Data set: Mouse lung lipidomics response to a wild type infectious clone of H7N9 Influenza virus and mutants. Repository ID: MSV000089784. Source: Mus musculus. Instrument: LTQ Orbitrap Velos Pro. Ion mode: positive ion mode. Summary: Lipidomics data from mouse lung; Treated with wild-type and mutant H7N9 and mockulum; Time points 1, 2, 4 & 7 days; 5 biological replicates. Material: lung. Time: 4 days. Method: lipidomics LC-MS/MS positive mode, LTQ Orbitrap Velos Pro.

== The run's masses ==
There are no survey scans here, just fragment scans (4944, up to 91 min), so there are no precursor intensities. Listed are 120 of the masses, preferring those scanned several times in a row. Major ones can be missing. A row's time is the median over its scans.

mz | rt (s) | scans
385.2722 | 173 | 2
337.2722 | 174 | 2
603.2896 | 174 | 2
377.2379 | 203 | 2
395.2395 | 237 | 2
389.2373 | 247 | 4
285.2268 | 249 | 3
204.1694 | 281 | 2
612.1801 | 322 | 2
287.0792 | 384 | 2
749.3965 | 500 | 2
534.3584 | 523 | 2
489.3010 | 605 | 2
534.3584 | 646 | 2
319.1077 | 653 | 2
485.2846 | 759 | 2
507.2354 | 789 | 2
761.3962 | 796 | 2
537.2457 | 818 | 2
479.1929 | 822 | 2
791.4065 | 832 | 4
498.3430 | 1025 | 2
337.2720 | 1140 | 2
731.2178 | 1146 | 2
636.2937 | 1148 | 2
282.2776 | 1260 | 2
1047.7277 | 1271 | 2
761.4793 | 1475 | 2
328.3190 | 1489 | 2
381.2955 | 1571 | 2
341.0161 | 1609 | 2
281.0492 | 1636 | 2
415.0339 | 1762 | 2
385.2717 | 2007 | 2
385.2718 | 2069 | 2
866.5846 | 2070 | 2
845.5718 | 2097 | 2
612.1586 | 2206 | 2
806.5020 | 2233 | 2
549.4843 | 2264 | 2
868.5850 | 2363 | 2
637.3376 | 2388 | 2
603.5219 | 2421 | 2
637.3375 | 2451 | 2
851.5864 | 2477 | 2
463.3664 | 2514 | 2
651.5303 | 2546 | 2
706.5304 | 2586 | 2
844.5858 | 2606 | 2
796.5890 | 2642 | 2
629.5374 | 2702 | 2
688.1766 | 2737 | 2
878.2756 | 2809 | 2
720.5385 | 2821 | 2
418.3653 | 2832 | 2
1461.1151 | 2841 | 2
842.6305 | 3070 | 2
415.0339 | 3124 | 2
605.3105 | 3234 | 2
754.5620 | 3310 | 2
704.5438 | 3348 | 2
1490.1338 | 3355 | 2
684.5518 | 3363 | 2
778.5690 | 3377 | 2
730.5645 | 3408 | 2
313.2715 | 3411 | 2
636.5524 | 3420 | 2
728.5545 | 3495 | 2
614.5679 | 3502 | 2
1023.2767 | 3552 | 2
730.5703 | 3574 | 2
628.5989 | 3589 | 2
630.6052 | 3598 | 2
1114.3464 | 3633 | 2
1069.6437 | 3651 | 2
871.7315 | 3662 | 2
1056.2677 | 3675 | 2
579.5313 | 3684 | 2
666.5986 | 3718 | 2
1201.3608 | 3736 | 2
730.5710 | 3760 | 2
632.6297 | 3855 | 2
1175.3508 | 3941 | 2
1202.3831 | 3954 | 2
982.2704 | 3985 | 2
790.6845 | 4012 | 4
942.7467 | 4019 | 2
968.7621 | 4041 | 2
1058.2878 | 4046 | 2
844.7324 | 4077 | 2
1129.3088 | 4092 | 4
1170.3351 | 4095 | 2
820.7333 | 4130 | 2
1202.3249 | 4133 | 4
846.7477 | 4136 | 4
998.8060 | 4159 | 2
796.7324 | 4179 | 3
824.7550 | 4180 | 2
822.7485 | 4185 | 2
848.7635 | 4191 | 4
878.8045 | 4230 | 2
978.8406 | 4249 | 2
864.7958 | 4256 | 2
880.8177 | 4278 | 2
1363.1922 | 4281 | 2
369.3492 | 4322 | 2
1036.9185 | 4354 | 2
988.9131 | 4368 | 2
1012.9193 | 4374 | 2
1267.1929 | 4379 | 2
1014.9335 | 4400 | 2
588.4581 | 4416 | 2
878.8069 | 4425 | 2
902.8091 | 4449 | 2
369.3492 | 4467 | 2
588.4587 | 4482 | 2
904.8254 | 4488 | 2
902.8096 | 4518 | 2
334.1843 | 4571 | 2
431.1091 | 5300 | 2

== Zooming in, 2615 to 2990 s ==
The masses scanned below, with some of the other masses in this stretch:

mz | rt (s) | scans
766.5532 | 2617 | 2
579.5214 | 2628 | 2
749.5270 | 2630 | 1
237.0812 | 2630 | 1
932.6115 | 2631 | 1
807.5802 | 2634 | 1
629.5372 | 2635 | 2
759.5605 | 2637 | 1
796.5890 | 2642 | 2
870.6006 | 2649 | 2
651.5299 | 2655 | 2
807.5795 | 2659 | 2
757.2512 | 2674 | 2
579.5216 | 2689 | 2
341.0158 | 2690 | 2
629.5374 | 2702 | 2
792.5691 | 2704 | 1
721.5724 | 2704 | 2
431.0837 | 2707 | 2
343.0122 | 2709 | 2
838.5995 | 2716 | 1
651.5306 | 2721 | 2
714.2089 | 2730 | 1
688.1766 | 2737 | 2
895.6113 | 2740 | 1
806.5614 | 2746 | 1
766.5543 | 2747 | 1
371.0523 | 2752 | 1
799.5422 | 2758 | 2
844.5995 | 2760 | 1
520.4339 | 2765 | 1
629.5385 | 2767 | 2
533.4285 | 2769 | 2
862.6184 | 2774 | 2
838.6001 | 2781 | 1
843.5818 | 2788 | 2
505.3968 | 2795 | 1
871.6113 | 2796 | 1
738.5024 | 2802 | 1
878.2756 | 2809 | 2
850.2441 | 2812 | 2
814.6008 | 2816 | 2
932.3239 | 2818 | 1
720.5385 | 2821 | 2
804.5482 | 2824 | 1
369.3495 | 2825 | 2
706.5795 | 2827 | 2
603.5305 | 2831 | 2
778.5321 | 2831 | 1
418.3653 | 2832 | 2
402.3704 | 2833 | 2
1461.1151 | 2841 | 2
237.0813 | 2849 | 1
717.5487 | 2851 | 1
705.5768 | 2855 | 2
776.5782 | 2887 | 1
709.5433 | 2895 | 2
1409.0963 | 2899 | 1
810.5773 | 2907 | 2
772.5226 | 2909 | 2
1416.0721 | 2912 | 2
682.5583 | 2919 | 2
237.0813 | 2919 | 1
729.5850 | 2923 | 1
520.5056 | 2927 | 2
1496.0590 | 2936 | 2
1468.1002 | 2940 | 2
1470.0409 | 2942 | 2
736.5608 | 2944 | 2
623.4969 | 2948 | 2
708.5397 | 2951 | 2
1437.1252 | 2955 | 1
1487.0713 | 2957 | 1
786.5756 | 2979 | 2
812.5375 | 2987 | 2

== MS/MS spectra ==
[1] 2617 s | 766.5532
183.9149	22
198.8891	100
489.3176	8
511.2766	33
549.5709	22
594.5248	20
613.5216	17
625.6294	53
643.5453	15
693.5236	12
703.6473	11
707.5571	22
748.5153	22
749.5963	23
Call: Tentative composition C40H81NO10P+. Some main peaks are unassigned, so the spectrum may be mixed.

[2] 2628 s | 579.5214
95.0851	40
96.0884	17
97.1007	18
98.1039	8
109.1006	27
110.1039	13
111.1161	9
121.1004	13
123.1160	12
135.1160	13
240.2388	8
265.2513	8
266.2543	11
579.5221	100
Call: Fragments with one fitting formula: 135.1160 C10H15+, 123.1160 C9H15+, 121.1004 C9H13+, 111.1161 C8H15+, 109.1006 C8H13+, 97.1007 C7H13+, 95.0851 C7H11+. Tentative formulas, best first: C39H67N2O+ 0.10.

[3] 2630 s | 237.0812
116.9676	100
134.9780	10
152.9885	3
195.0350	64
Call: Reads as inorganic or metal-containing ion.

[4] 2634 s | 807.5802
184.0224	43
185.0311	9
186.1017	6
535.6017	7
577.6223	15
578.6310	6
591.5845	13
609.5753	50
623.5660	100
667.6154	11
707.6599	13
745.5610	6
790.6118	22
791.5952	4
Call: Tentative composition C42H84N2O10P+. A better scan would help confirm this.

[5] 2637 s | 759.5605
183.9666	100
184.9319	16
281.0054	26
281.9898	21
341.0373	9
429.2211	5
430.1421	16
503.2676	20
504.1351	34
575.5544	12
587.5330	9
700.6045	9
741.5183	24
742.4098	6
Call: A weak lead: PE 36:3, C41H76NO8P, [M+NH4]+.

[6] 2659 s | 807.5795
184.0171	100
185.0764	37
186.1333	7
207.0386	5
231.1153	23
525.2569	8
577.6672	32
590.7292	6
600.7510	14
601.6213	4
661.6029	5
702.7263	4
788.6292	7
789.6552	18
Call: Probably PC 34:2;O2, C42H80NO10P, as [M+NH4]+. A better scan would help confirm this.
Peaks: 185.0764 = C4H13N2O6+; 207.0386 = C9H7N2O4+; 231.1153 = C18H15+

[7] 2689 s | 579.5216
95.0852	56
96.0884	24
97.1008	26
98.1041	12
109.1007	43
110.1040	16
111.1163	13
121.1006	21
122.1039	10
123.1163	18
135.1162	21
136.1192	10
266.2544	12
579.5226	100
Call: Fragments with one fitting formula: 135.1162 C10H15+, 123.1163 C9H15+, 121.1006 C9H13+, 111.1163 C8H15+, 109.1007 C8H13+, 97.1008 C7H13+, 95.0852 C7H11+.

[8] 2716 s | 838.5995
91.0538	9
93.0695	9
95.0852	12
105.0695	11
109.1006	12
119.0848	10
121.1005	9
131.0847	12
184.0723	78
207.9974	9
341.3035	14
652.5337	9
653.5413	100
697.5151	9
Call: Fragments with one fitting formula: 131.0847 C10H11+, 121.1005 C9H13+, 119.0848 C9H11+, 109.1006 C8H13+, 105.0695 C8H9+, 95.0852 C7H11+, 93.0695 C7H9+, 91.0538 C7H7+.

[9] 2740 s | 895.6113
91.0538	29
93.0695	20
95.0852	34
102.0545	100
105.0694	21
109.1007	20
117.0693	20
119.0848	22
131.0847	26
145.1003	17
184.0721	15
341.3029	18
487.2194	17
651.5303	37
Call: A weak lead: PS 43:6, C49H84NO10P, [M+NH4]+.
Peaks: 91.0538 = C7H7+; 93.0695 = C7H9+; 95.0852 = C7H11+; 102.0545 = C4H8NO2+; 105.0694 = C8H9+; 109.1007 = C8H13+; 117.0693 = C9H9+; 119.0848 = C9H11+; 131.0847 = C10H11+; 145.1003 = C11H13+; 184.0721 = C5H15NO4P+; 341.3029 = C21H41O3+

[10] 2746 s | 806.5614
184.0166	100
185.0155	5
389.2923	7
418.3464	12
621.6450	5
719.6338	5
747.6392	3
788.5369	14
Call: Tentative composition C46H81NO8P+. A better scan would help confirm this.

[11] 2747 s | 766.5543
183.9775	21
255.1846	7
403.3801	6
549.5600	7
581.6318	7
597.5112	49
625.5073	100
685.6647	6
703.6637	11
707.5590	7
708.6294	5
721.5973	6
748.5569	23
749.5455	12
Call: Tentative composition C40H81NO10P+.

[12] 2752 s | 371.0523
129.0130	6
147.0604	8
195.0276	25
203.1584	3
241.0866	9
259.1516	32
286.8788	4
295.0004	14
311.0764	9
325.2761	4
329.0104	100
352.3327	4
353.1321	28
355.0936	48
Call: Reads as metal adduct ion. A better scan would help confirm this.

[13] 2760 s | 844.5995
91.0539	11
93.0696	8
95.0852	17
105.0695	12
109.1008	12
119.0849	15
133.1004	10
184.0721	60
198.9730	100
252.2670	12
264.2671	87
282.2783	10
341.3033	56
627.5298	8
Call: C46H87NO10P+; most likely C46H86NO10P as [M+H]+. No structure assigned.
Peaks: 91.0539 = C7H7+; 93.0696 = C7H9+; 95.0852 = C7H11+; 105.0695 = C8H9+; 109.1008 = C8H13+; 119.0849 = C9H11+; 133.1004 = C10H13+; 184.0721 = C5H15NO4P+; 252.2670 = C17H34N+; 264.2671 = C18H34N+; 282.2783 = C18H36NO+; 341.3033 = C21H41O3+; 627.5298 = C41H71O4+

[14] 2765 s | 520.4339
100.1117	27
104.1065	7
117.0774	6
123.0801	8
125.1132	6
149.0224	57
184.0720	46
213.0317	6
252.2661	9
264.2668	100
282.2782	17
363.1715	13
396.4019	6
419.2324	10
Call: Fragments with one fitting formula: 123.0801 C8H11O+, 104.1065 C5H14NO+, 100.1117 C6H14N+.

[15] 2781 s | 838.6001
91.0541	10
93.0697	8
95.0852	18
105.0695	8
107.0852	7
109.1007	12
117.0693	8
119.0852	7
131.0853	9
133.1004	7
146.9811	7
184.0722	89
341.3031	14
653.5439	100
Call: Fragments with one fitting formula: 133.1004 C10H13+, 131.0853 C10H11+, 119.0852 C9H11+, 117.0693 C9H9+, 109.1007 C8H13+, 107.0852 C8H11+, 105.0695 C8H9+, 95.0852 C7H11+, 93.0697 C7H9+, 91.0541 C7H7+.

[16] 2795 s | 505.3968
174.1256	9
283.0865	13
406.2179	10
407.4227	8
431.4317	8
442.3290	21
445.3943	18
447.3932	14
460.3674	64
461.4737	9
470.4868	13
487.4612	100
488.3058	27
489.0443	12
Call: Tentative composition C30H53N2O4+. A better scan would help confirm this.

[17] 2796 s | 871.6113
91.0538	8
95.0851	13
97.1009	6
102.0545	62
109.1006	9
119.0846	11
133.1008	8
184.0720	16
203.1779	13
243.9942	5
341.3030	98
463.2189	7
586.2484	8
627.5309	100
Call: Fragments with one fitting formula: 133.1008 C10H13+, 119.0846 C9H11+, 109.1006 C8H13+, 102.0545 C4H8NO2+, 97.1009 C7H13+, 95.0851 C7H11+, 91.0538 C7H7+.

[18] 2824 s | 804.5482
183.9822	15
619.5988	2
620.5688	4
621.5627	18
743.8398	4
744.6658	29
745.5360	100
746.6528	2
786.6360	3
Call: Probably PC 38:7, C46H78NO8P, as [M+H]+.
Peaks: 745.5360 = C44H76NO6P+•

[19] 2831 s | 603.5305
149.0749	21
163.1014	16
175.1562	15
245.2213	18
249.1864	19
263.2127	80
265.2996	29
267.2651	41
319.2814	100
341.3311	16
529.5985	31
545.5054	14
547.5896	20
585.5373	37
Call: Tentative composition C39H71O4+.

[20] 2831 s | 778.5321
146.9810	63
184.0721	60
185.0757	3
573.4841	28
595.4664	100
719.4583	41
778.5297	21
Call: Tentative composition C42H78NNaO8P+. Class: Glycerophospholipids.
Peaks: 146.9810 = C2H5NaO4P+; 719.4583 = C39H69NaO8P+ (loss of C3H9N); 778.5297 = precursor

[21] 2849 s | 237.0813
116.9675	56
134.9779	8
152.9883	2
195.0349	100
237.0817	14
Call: Reads as inorganic or metal-containing ion.

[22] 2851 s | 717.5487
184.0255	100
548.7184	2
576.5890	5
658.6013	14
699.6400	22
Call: Tentative formulas, best first: C39H78N2O7P+ 0.11.

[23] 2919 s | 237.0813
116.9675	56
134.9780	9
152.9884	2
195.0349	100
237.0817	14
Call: Reads as inorganic or metal-containing ion.

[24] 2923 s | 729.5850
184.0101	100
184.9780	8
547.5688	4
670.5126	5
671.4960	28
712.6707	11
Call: Tentative composition C41H82N2O6P+.

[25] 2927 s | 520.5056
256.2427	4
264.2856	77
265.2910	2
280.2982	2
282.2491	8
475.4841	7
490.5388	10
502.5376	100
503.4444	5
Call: Ion formula C34H66NO2+; adduct and structure open. A better scan would help confirm this. Some main peaks are unassigned, so the spectrum may be mixed.

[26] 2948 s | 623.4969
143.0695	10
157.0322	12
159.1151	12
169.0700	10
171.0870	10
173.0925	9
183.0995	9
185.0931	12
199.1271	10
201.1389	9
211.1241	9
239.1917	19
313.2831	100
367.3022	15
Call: Ion formula C41H67O4+; adduct and structure open. A better scan would help confirm this. Some main peaks are unassigned, so the spectrum may be mixed.

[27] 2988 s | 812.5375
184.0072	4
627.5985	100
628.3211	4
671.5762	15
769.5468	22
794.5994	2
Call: Ion formula C44H79NO10P+; adduct and structure open. A better scan would help confirm this.

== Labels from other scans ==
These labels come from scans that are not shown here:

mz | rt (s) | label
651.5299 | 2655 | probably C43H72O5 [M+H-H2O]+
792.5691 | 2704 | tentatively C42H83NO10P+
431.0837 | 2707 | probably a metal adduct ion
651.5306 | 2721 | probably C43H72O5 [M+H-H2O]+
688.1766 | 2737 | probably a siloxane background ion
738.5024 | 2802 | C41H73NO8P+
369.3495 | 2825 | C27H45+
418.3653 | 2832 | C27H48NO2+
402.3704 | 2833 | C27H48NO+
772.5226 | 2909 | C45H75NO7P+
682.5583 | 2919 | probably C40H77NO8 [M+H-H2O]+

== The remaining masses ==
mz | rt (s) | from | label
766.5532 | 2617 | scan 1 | tentatively C40H81NO10P+ (the spectrum may be mixed)
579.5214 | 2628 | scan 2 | unknown
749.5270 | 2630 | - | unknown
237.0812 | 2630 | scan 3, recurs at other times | probably an inorganic or metal-containing ion (perhaps background, or a peak's tail)
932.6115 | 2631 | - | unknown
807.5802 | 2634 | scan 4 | tentatively C42H84N2O10P+
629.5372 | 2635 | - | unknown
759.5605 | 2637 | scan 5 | tentatively PE 36:3, C41H76NO8P [M+NH4]+
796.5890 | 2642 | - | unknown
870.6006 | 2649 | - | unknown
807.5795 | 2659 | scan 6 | likely PC 34:2;O2, C42H80NO10P [M+NH4]+
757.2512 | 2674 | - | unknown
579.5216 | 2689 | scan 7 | unknown
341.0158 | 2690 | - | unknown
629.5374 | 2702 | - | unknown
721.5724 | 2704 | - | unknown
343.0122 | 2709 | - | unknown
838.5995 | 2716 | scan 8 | unknown
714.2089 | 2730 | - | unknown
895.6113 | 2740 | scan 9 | tentatively PS 43:6, C49H84NO10P [M+NH4]+
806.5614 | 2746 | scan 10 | tentatively C46H81NO8P+
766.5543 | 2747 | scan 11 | tentatively C40H81NO10P+
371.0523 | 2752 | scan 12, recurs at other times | probably a metal adduct ion (perhaps background, or a peak's tail)
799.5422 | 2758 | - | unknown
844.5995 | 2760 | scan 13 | probably C46H86NO10P [M+H]+
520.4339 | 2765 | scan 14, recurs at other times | unknown (perhaps background, or a peak's tail)
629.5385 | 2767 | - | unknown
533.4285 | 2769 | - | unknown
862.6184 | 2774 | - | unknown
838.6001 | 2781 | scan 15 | unknown
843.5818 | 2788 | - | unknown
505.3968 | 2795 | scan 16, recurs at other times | tentatively C30H53N2O4+ (perhaps background, or a peak's tail)
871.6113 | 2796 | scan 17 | unknown
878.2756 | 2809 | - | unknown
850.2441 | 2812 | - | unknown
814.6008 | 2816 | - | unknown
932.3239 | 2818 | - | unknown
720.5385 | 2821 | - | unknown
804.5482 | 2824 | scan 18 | likely PC 38:7, C46H78NO8P [M+H]+
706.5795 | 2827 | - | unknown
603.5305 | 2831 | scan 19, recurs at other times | tentatively C39H71O4+ (perhaps background, or a peak's tail)
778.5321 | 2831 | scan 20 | tentatively C42H78NNaO8P+
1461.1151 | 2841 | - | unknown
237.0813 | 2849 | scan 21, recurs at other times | probably an inorganic or metal-containing ion (perhaps background, or a peak's tail)
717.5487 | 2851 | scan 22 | unknown
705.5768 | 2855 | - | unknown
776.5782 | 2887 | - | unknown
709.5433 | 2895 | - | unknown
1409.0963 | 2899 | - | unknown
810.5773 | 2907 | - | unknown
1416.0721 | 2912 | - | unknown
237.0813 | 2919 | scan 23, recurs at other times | probably an inorganic or metal-containing ion (perhaps background, or a peak's tail)
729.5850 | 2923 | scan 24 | tentatively C41H82N2O6P+
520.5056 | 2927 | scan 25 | probably C34H66NO2+ (the spectrum may be mixed)
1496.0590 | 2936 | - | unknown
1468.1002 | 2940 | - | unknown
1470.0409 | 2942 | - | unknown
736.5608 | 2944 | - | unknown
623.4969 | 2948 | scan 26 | probably C41H67O4+ (the spectrum may be mixed)
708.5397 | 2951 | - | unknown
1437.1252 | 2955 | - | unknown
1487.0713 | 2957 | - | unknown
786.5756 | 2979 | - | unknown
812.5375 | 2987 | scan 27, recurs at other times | probably C44H79NO10P+ (perhaps background, or a peak's tail)